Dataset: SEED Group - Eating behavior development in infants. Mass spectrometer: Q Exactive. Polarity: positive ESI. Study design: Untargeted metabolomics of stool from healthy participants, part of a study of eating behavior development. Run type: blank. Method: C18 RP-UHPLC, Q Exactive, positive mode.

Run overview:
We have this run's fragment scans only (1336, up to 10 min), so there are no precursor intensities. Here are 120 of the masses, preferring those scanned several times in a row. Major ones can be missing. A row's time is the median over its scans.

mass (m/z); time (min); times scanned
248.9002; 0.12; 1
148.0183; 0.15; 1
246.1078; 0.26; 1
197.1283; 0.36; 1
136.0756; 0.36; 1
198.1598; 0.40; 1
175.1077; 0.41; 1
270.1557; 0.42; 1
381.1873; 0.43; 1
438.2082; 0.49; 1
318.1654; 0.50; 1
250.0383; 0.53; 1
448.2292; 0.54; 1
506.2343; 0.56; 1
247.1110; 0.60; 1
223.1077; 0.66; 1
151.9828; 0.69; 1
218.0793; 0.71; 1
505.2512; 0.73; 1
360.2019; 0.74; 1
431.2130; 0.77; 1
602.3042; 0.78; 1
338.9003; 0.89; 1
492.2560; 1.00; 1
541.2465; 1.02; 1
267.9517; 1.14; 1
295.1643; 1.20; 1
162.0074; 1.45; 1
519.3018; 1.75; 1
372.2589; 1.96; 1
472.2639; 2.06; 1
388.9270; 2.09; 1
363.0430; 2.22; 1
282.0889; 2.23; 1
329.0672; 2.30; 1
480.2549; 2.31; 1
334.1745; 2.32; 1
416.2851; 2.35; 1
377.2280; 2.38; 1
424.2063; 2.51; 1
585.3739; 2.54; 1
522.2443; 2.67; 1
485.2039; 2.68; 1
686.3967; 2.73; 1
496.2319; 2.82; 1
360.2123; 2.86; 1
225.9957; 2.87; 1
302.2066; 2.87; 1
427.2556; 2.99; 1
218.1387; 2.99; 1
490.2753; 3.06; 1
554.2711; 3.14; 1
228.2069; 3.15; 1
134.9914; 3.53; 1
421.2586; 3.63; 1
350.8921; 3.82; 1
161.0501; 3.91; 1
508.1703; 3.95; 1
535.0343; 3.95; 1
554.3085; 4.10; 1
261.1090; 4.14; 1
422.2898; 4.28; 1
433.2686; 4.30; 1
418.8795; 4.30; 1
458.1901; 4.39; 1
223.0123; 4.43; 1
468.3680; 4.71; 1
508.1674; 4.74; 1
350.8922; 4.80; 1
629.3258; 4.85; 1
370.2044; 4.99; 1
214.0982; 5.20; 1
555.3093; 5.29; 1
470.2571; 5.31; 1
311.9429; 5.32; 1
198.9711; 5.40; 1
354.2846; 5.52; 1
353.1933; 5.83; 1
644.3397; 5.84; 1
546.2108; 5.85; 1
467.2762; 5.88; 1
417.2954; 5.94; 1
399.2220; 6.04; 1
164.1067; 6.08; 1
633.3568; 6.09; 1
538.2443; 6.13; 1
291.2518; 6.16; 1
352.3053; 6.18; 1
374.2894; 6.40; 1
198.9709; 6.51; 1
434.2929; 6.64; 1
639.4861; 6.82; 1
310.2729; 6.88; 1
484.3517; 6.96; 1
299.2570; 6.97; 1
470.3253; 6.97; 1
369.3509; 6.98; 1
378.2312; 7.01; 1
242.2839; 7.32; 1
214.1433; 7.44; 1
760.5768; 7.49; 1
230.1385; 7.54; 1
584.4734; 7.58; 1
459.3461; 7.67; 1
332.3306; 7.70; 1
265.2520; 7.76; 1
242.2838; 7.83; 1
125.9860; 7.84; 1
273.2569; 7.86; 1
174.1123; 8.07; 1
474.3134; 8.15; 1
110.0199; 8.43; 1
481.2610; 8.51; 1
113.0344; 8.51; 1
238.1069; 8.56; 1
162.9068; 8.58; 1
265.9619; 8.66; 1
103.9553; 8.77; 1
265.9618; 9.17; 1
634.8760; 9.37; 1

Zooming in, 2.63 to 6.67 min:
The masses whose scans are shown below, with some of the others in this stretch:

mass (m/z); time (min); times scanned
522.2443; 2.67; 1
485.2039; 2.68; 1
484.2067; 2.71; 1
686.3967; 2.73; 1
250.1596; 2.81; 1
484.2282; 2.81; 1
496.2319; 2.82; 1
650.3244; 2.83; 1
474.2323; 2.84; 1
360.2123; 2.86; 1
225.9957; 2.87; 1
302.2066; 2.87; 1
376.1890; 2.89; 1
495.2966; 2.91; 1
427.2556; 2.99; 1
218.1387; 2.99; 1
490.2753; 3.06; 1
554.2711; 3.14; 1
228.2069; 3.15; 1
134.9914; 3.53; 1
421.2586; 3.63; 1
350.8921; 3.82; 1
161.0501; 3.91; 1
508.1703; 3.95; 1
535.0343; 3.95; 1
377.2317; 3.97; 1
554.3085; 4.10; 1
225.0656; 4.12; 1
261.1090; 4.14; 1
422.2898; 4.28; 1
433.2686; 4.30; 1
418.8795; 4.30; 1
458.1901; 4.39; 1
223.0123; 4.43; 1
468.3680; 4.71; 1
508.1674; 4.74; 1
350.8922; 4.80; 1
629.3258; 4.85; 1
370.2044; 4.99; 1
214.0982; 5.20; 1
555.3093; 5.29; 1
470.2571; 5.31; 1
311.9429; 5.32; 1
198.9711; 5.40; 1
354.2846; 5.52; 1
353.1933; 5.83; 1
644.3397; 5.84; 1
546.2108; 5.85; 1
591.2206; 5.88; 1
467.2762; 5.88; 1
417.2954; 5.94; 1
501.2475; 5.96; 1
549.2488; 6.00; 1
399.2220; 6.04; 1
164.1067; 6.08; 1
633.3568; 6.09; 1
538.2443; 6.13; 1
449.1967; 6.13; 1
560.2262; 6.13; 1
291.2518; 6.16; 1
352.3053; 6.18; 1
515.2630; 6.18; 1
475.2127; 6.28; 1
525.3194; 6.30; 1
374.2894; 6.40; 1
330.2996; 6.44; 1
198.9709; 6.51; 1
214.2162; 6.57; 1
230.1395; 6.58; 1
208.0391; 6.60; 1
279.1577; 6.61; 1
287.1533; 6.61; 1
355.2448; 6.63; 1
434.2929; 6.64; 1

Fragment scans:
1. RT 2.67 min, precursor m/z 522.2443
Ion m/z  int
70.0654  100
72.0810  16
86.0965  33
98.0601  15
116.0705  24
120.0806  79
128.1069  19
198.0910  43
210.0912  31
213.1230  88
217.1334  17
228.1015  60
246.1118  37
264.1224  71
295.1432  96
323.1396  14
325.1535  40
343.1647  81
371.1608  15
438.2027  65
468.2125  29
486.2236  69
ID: Ion C25H36N3O9+, likely [M+H]+ of C25H35N3O9; structure open. (p = 0.90). Class: Carboxylic acids and derivatives.
Fragment ions:
70.0654: C4H8N+
72.0810: C4H10N+
86.0965: C5H12N+
98.0601: C5H8NO+
116.0705: C5H10NO2+
120.0806: C8H10N+
128.1069: C7H14NO+
198.0910: C13H12NO+
210.0912: C14H12NO+
213.1230: C10H17N2O3+
217.1334: C13H17N2O+
228.1015: C14H14NO2+
246.1118: C14H16NO3+
264.1224: C14H18NO4+
295.1432: C18H19N2O2+
325.1535: C19H21N2O3+ (C6H15NO6 lost)
343.1647: C19H23N2O4+ (C6H13NO5 lost)
371.1608: C20H23N2O5+ (C5H13NO4 lost)
438.2027: C24H28N3O5+
468.2125: C25H30N3O6+ (3 H2O lost)
486.2236: C25H32N3O7+ (2 H2O lost)
Chance of each structure for C25H35N3O9 [M+H]+:
O=C(CNC(Cc1ccccc1)C(=O)N1CCCC1C(=O)N1CCCC1C(=O)O)C(O)C(O)C(O)CO (in silico) 0.14
O=C(O)C1CCCN1C(=O)C1CCCN1C(=O)C(Cc1ccccc1)NCC1(O)OC(CO)C(O)C1O (in silico) 0.04
other 0.82

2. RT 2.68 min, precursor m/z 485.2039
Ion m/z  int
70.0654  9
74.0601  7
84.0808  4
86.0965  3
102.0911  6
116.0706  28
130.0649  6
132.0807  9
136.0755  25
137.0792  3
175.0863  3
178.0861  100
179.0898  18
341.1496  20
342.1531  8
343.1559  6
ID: Ion C24H29N4O7+, likely [M+H]+ of C24H28N4O7; structure open. A better scan would help confirm this. (p = 0.76).
Fragment ions:
70.0654: C4H8N+
74.0601: C3H8NO+
102.0911: C5H12NO+
116.0706: C5H10NO2+
130.0649: C9H8N+
132.0807: C9H10N+
136.0755: C8H10NO+
178.0861: C10H12NO2+
341.1496: C19H21N2O4+ (C5H8N2O3 lost)

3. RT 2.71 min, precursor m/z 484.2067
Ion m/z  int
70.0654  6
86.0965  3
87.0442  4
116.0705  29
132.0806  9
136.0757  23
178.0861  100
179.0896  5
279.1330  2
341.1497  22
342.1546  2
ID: Ion C25H30N3O7+, likely [M+H]+ of C25H29N3O7; structure open. (p = 0.98). Class: Carboxylic acids and derivatives.
Fragment ions:
70.0654: C4H8N+
116.0705: C5H10NO2+
132.0806: C9H10N+
136.0757: C8H10NO+
178.0861: C10H12NO2+
341.1497: C19H21N2O4+ (C6H9NO3 lost)

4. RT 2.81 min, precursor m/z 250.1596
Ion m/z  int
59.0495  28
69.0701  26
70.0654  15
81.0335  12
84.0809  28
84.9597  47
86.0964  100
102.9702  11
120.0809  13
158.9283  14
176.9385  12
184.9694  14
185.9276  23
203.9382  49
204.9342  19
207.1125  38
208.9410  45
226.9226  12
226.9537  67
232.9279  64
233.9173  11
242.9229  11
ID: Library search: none. Formula: undetermined. Low-mass fragments fit 120.0809 C8H10N+, 86.0964 C5H12N+, 84.0809 C5H10N+, 70.0654 C4H8N+, 69.0701 C5H9+, 59.0495 C3H7O+. Often a marker: 86.0964 (leucine or isoleucine immonium), 84.0809 (lysine or pipecolate immonium); isomers are possible.

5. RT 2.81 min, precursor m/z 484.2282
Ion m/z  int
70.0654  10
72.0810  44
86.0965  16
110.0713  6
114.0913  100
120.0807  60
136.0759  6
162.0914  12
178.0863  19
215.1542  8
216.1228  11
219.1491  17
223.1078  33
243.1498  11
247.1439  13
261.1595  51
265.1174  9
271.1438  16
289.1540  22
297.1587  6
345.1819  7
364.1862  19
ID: Ion C22H34N3O9+, likely [M+H]+ of C22H33N3O9; structure open. (p = 0.90).
Fragment ions:
70.0654: C4H8N+
72.0810: C4H10N+
86.0965: C5H12N+
110.0713: C5H8N3+
114.0913: C6H12NO+
120.0807: C8H10N+
136.0759: C8H10NO+
162.0914: C10H12NO+
178.0863: C10H12NO2+
215.1542: C14H19N2+
216.1228: C10H18NO4+
219.1491: C13H19N2O+
223.1078: C11H15N2O3+
243.1498: C15H19N2O+
247.1439: C14H19N2O2+
261.1595: C15H21N2O2+
265.1174: C13H17N2O4+
271.1438: C16H19N2O2+
289.1540: C16H21N2O3+ (C6H13NO6 lost)
345.1819: C19H25N2O4+ (C3H9NO5 lost)
364.1862: C18H26N3O5+ (C4H8O4 lost)
Chance of each structure for C22H33N3O9 [M+H]+:
CC(C)C(NC1OC(CO)C(O)C(O)C1O)C(=O)NC(Cc1ccccc1)C(=O)NCC(=O)O (in silico) 0.13
other 0.87

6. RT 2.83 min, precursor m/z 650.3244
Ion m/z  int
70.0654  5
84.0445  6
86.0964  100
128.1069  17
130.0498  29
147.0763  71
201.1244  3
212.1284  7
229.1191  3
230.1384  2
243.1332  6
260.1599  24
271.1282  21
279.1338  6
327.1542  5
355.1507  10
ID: Ion C27H48N5O13+, likely [M+H]+ of C27H47N5O13; structure open. (p = 0.97). Class: Carboxylic acids and derivatives.
Fragment ions:
70.0654: C4H8N+
84.0445: C4H6NO+
86.0964: C5H12N+
128.1069: C7H14NO+
130.0498: C5H8NO3+
147.0763: C5H11N2O3+
212.1284: C11H18NO3+
243.1332: C11H19N2O4+
260.1599: C11H22N3O4+
271.1282: C12H19N2O5+
279.1338: C14H19N2O4+
327.1542: C15H23N2O6+
355.1507: C16H23N2O7+

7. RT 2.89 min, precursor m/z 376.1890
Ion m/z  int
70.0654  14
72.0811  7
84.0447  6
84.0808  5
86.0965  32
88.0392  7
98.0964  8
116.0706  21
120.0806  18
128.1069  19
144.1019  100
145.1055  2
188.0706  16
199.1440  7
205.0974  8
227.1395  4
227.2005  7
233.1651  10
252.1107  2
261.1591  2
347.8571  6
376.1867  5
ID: Tentative composition C19H26N3O5+. (p = 0.51).
Fragment ions:
70.0654: C4H8N+
72.0811: C4H10N+
84.0447: C4H6NO+
84.0808: C5H10N+
86.0965: C5H12N+
88.0392: C3H6NO2+
98.0964: C6H12N+
116.0706: C5H10NO2+
120.0806: C8H10N+
128.1069: C7H14NO+
144.1019: C7H14NO2+
188.0706: C11H10NO2+ (C8H16N2O3 lost)
199.1440: C10H19N2O2+ (C9H7NO3 lost)
205.0974: C11H13N2O2+ (C8H13NO3 lost)
227.1395: C11H19N2O3+ (C8H7NO2 lost)
233.1651: C14H21N2O+ (C5H5NO4 lost)
376.1867: precursor

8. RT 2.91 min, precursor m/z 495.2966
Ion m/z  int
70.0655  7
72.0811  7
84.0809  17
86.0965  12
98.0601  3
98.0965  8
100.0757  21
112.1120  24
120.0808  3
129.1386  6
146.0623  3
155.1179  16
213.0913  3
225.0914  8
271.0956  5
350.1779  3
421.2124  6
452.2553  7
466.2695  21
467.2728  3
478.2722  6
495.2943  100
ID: Ion C28H39N4O4+, likely [M+H]+ of C28H38N4O4; structure open. (p = 0.94). Class: Macrolactams.
Fragment ions:
70.0655: C4H8N+
72.0811: C4H10N+
84.0809: C5H10N+
86.0965: C5H12N+
98.0601: C5H8NO+
98.0965: C6H12N+
100.0757: C5H10NO+
112.1120: C7H14N+
120.0808: C8H10N+
129.1386: C7H17N2+
155.1179: C8H15N2O+
213.0913: C14H13O2+
225.0914: C15H13O2+
271.0956: C16H15O4+
350.1779: C25H22N2+•
421.2124: C25H29N2O4+ (C3H10N2 lost)
452.2553: C26H34N3O4+ (C2H5N lost)
466.2695: C27H36N3O4+ (CH3N lost)
478.2722: C28H36N3O4+ (NH3 lost)
495.2943: precursor
Chance of each structure for C28H38N4O4 [M+H]+:
O=C1CC2NCCCNCCCCN(CCCN1)C(=O)CCc1ccc(O)c(c1)Oc1ccc2cc1 (in silico) 0.17
O=C1CC2NCCCNCCCCN(CCCN1)C(=O)C(Cc1ccc(O)cc1)c1cc2ccc1O (in silico) 0.03
other 0.80

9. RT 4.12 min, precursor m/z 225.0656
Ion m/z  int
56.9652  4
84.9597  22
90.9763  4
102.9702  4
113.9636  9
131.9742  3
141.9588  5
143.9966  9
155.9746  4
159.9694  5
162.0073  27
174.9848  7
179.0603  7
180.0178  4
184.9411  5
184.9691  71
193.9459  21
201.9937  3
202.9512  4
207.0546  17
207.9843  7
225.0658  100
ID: Composition C13H9N2O2+; not identified further. A better scan would help confirm this. Some main peaks are unassigned, so the spectrum may be mixed.

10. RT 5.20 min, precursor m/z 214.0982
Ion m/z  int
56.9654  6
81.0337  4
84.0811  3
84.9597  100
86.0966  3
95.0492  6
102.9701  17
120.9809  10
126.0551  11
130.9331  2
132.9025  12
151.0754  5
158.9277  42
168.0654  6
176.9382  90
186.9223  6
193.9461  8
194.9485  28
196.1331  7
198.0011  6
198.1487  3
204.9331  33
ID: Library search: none. Formula: undetermined. Low-mass fragments fit 95.0492 C6H7O+.

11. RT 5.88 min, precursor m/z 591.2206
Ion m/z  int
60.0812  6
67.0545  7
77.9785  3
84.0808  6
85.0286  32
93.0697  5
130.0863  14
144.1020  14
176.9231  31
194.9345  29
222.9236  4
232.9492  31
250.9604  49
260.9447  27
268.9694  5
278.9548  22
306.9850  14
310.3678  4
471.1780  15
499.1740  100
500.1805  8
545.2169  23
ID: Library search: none. Formula: undetermined. Precursor loses CH2O2 to 545.2169. Low-mass fragments fit 144.1020 C7H14NO2+, 130.0863 C6H12NO2+, 85.0286 C4H5O2+, 84.0808 C5H10N+, 67.0545 C5H7+, 60.0812 C3H10N+. Often a marker: 85.0286 (the acylcarnitine marker); isomers are possible.

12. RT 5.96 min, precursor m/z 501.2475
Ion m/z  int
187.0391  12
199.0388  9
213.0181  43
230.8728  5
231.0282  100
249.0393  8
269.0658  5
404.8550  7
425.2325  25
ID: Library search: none. Ranked ion formulas (unconfirmed): C28H37O8+ 0.83. If C28H37O8+: assigned product ions: 425.2325 C26H33O5+, 269.0658 C12H13O7+, 249.0393 C12H9O6+, 231.0282 C12H7O5+, 199.0388 C12H7O3+, 187.0391 C11H7O3+.

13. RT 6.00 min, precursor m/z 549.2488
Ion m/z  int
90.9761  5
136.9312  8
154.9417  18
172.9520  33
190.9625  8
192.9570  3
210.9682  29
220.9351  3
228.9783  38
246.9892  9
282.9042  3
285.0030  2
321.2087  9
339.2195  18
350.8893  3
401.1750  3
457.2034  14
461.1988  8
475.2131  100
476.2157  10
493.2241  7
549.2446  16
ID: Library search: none. Ranked ion formulas (unconfirmed): C27H42NaO8S+ 0.24.

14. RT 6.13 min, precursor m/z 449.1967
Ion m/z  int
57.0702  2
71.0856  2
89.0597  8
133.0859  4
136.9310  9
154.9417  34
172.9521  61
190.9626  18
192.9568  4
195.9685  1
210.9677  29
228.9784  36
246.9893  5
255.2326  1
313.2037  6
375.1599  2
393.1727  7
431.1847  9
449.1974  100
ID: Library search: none. Ranked ion formulas (unconfirmed): C22H34NaO6S+ 0.12. Low-mass fragments fit 133.0859 C6H13O3+, 89.0597 C4H9O2+.

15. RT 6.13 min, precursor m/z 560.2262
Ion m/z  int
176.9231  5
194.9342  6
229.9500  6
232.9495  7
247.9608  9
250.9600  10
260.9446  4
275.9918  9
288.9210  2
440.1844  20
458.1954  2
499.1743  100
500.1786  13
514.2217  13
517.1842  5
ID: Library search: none. Ranked ion formulas (unconfirmed): C26H43NO6PS2+ 0.09. Precursor loses CH2O2 to 514.2217.

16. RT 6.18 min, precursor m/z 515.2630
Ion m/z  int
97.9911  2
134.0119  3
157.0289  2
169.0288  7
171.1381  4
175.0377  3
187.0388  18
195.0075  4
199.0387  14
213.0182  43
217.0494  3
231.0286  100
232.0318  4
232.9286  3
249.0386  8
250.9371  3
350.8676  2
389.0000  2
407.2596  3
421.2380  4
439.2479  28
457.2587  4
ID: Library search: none. Ranked ion formulas (unconfirmed): C29H39O8+ 0.79. If C29H39O8+: fragments: 457.2587 C27H37O6+, 439.2479 C27H35O5+, 421.2380 C27H33O4+, 249.0386 C12H9O6+, 231.0286 C12H7O5+, 199.0387 C12H7O3+, 187.0388 C11H7O3+, 171.1381 C10H19O2+.

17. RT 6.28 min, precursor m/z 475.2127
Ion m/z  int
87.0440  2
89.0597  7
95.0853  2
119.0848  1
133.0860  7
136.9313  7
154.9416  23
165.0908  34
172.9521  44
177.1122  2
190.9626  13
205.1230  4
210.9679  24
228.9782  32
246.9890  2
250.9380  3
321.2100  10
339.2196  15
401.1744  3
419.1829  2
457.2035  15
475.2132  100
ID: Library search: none. Ranked ion formulas (unconfirmed): C24H36NaO6S+ 0.12. Precursor loses H2O to 457.2035. Low-mass fragments fit 133.0860 C6H13O3+, 89.0597 C4H9O2+. Often a marker: 133.0860 (polyethylene glycol unit), 89.0597 (polyethylene glycol unit); isomers are possible.

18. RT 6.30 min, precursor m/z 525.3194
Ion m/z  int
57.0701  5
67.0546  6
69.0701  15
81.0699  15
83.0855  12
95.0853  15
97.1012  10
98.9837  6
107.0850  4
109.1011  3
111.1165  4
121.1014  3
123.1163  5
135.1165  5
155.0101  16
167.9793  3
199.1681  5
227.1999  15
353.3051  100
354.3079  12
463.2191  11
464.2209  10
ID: Tentatively the lipid LPG 19:1 (C25H49O9P, [M+H]+). (p = 0.57).
Fragment ions:
57.0701: C4H9+
67.0546: C5H7+
69.0701: C5H9+
81.0699: C6H9+
83.0855: C6H11+
95.0853: C7H11+
97.1012: C7H13+
98.9837: H4O4P+
111.1165: C8H15+
123.1163: C9H15+
135.1165: C10H15+
155.0101: C3H8O5P+
199.1681: C12H23O2+
227.1999: C14H27O2+
353.3051: C22H41O3+ (C3H9O6P lost)

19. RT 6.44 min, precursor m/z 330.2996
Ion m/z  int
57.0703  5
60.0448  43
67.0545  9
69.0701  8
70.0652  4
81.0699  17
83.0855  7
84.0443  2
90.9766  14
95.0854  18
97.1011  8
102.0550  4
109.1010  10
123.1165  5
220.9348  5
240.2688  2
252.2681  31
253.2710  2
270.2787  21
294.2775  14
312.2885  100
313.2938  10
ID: Ion C19H40NO3+, likely [M+H]+ of C19H39NO3; structure open. (p = 0.98). Class: Sphingolipids.
Fragment ions:
57.0703: C4H9+
60.0448: C2H6NO+
67.0545: C5H7+
69.0701: C5H9+
70.0652: C4H8N+
81.0699: C6H9+
83.0855: C6H11+
95.0854: C7H11+
97.1011: C7H13+
102.0550: C4H8NO2+
109.1010: C8H13+
123.1165: C9H15+
252.2681: C17H34N+ (C2H6O3 lost)
270.2787: C17H36NO+ (C2H4O2 lost)
294.2775: C19H36NO+ (2 H2O lost)
312.2885: C19H38NO2+ (H2O lost)

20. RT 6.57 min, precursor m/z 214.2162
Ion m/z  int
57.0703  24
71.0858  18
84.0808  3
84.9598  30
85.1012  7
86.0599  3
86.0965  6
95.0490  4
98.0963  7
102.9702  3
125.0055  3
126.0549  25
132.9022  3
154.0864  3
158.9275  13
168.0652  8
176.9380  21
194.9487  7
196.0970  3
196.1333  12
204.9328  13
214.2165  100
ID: Tentative composition C13H28NO+.

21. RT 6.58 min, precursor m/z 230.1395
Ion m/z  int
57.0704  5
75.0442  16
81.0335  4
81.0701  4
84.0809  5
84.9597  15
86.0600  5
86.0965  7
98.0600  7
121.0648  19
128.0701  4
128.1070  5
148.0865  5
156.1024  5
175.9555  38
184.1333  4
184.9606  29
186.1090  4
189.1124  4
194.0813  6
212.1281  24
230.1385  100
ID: Tentative composition C11H20NO4+. The call may need more than this one scan. (p = 0.84).
Fragment ions:
57.0704: C4H9+ (C7H11NO4 lost)
75.0442: C3H7O2+ (C8H13NO2 lost)
81.0335: C5H5O+ (C6H15NO3 lost)
81.0701: C6H9+ (C5H11NO4 lost)
84.0809: C5H10N+ (C6H10O4 lost)
86.0600: C4H8NO+ (C7H12O3 lost)
86.0965: C5H12N+ (C6H8O4 lost)
98.0600: C5H8NO+ (C6H12O3 lost)
121.0648: C8H9O+
128.0701: C6H10NO2+ (C5H10O2 lost)
128.1070: C7H14NO+ (C4H6O3 lost)
156.1024: C8H14NO2+ (C3H6O2 lost)
184.1333: C10H18NO2+ (CH2O2 lost)
189.1124: C9H17O4+ (C2H3N lost)
212.1281: C11H18NO3+ (H2O lost)
230.1385: precursor

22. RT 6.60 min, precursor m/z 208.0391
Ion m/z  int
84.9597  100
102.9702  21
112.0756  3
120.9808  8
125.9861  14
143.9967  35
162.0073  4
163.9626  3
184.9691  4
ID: Likely calcium adduct ion: CaC7H10N3O2+. (p = 0.80)

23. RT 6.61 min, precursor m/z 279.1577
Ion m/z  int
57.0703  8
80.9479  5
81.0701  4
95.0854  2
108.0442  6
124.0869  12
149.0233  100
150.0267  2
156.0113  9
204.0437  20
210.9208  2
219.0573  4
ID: Tentatively Dibutyl phthalate, CCCCOC(=O)c1ccccc1C(=O)OCCCC or a related isomer (C16H22O4, [M+H]+). (p = 0.60). Class: Benzene and substituted derivatives. A better scan would help confirm this.
Fragment ions:
57.0703: C4H9+
81.0701: C6H9+ (C10H14O4 lost)
149.0233: C8H5O3+ (C8H18O lost)

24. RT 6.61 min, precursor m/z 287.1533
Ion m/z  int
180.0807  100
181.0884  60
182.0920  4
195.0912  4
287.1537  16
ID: Ion C20H19N2+, likely [M+H]+ of C20H18N2; structure open. (p = 0.72).
Fragment ions:
180.0807: C13H10N+ (C7H9N lost)
181.0884: C13H11N+•
287.1537: precursor

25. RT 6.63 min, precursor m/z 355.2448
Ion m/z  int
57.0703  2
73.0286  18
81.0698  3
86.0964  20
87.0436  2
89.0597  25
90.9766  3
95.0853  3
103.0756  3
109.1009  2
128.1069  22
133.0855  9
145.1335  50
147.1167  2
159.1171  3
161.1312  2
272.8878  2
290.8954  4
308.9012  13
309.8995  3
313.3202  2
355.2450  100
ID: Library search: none. Formula: undetermined. Low-mass fragments fit 159.1171 C12H15+, 145.1335 C7H17N2O+, 103.0756 C5H11O2+, 95.0853 C7H11+, 89.0597 C4H9O2+, 86.0964 C5H12N+, 81.0698 C6H9+, 73.0286 C3H5O2+. Often a marker: 89.0597 (polyethylene glycol unit), 86.0964 (leucine or isoleucine immonium); isomers are possible.

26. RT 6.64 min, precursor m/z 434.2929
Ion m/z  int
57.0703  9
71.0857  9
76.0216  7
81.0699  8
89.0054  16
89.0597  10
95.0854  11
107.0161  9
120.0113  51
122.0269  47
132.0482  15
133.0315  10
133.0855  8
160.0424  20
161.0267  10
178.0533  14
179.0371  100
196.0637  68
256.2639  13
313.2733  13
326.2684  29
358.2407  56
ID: Tentatively CCCCCCCCCCCCCCCC(=O)NC(CSCC(O)CO)C(=O)O or a related isomer (C22H43NO5S, [M+H]+). (p = 0.51).
Fragment ions:
57.0703: C4H9+
71.0857: C5H11+
76.0216: C2H6NS+
81.0699: C6H9+
89.0054: C3H5OS+
95.0854: C7H11+
107.0161: C3H7O2S+
120.0113: C3H6NO2S+
122.0269: C3H8NO2S+
132.0482: C5H10NOS+
133.0315: C5H9O2S+
160.0424: C6H10NO2S+
161.0267: C6H9O3S+
178.0533: C6H12NO3S+
179.0371: C6H11O4S+
196.0637: C6H14NO4S+
256.2639: C16H34NO+ (C6H10O4S lost)
313.2733: C19H37O3+ (C3H7NO2S lost)
326.2684: C19H36NO3+ (C3H8O2S lost)
358.2407: C19H36NO3S+ (C3H8O2 lost)

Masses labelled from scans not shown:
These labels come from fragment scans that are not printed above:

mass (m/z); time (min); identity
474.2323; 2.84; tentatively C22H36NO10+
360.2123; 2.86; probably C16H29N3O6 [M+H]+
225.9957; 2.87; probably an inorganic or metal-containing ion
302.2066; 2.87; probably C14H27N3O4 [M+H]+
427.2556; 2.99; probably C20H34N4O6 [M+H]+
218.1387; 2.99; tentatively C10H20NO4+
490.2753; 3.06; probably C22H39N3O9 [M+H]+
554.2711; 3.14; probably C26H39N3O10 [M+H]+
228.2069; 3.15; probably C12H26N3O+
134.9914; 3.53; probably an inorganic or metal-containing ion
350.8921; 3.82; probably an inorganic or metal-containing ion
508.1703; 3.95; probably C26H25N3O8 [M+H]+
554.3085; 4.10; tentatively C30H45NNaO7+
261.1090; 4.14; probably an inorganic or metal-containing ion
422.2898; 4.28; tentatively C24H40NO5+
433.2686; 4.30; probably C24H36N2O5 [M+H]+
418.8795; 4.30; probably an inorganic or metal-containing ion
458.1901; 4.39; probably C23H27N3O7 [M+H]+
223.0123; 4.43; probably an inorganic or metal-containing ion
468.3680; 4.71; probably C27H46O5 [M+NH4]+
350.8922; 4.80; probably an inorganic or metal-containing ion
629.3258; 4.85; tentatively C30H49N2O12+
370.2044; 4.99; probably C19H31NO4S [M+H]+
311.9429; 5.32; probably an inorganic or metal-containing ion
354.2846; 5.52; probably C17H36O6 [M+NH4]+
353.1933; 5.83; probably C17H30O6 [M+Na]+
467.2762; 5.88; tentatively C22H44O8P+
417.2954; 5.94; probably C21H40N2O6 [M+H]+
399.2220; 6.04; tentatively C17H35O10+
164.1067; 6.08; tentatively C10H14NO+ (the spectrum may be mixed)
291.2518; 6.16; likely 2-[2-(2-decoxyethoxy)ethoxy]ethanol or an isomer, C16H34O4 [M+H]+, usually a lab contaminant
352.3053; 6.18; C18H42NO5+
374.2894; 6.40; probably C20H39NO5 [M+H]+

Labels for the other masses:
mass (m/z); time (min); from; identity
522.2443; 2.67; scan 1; probably C25H35N3O9 [M+H]+
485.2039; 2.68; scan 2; probably C24H28N4O7 [M+H]+
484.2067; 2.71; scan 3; probably C25H29N3O7 [M+H]+
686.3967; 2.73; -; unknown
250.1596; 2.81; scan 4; unknown
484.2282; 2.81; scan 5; probably C22H33N3O9 [M+H]+
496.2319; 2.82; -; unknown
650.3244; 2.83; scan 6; probably C27H47N5O13 [M+H]+
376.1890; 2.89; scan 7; tentatively C19H26N3O5+
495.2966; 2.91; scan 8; probably C28H38N4O4 [M+H]+
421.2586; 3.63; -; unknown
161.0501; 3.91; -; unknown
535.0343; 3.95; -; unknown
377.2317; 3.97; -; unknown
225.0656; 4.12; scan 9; probably C13H9N2O2+ (the spectrum may be mixed)
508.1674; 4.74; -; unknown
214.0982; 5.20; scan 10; unknown
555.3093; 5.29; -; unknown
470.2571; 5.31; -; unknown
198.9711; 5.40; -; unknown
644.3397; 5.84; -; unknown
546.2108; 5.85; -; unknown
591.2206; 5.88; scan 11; unknown
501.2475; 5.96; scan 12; unknown
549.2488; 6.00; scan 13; unknown
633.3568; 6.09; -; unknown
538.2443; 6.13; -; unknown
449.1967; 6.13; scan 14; unknown
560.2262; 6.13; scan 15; unknown
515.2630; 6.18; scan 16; unknown
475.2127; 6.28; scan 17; unknown
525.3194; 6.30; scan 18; tentatively LPG 19:1, C25H49O9P [M+H]+
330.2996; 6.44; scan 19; probably C19H39NO3 [M+H]+
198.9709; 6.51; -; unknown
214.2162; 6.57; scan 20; tentatively C13H28NO+
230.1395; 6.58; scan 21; tentatively C11H20NO4+
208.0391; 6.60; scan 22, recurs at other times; probably a calcium adduct ion (perhaps background, or a peak's tail)
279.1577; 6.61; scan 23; tentatively Dibutyl phthalate or an isomer, C16H22O4 [M+H]+, usually a lab contaminant
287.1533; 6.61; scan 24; probably C20H18N2 [M+H]+
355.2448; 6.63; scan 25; unknown
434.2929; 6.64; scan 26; tentatively CCCCCCCCCCCCCCCC(=O)NC(CSCC(O)CO)C(=O)O or an isomer, C22H43NO5S [M+H]+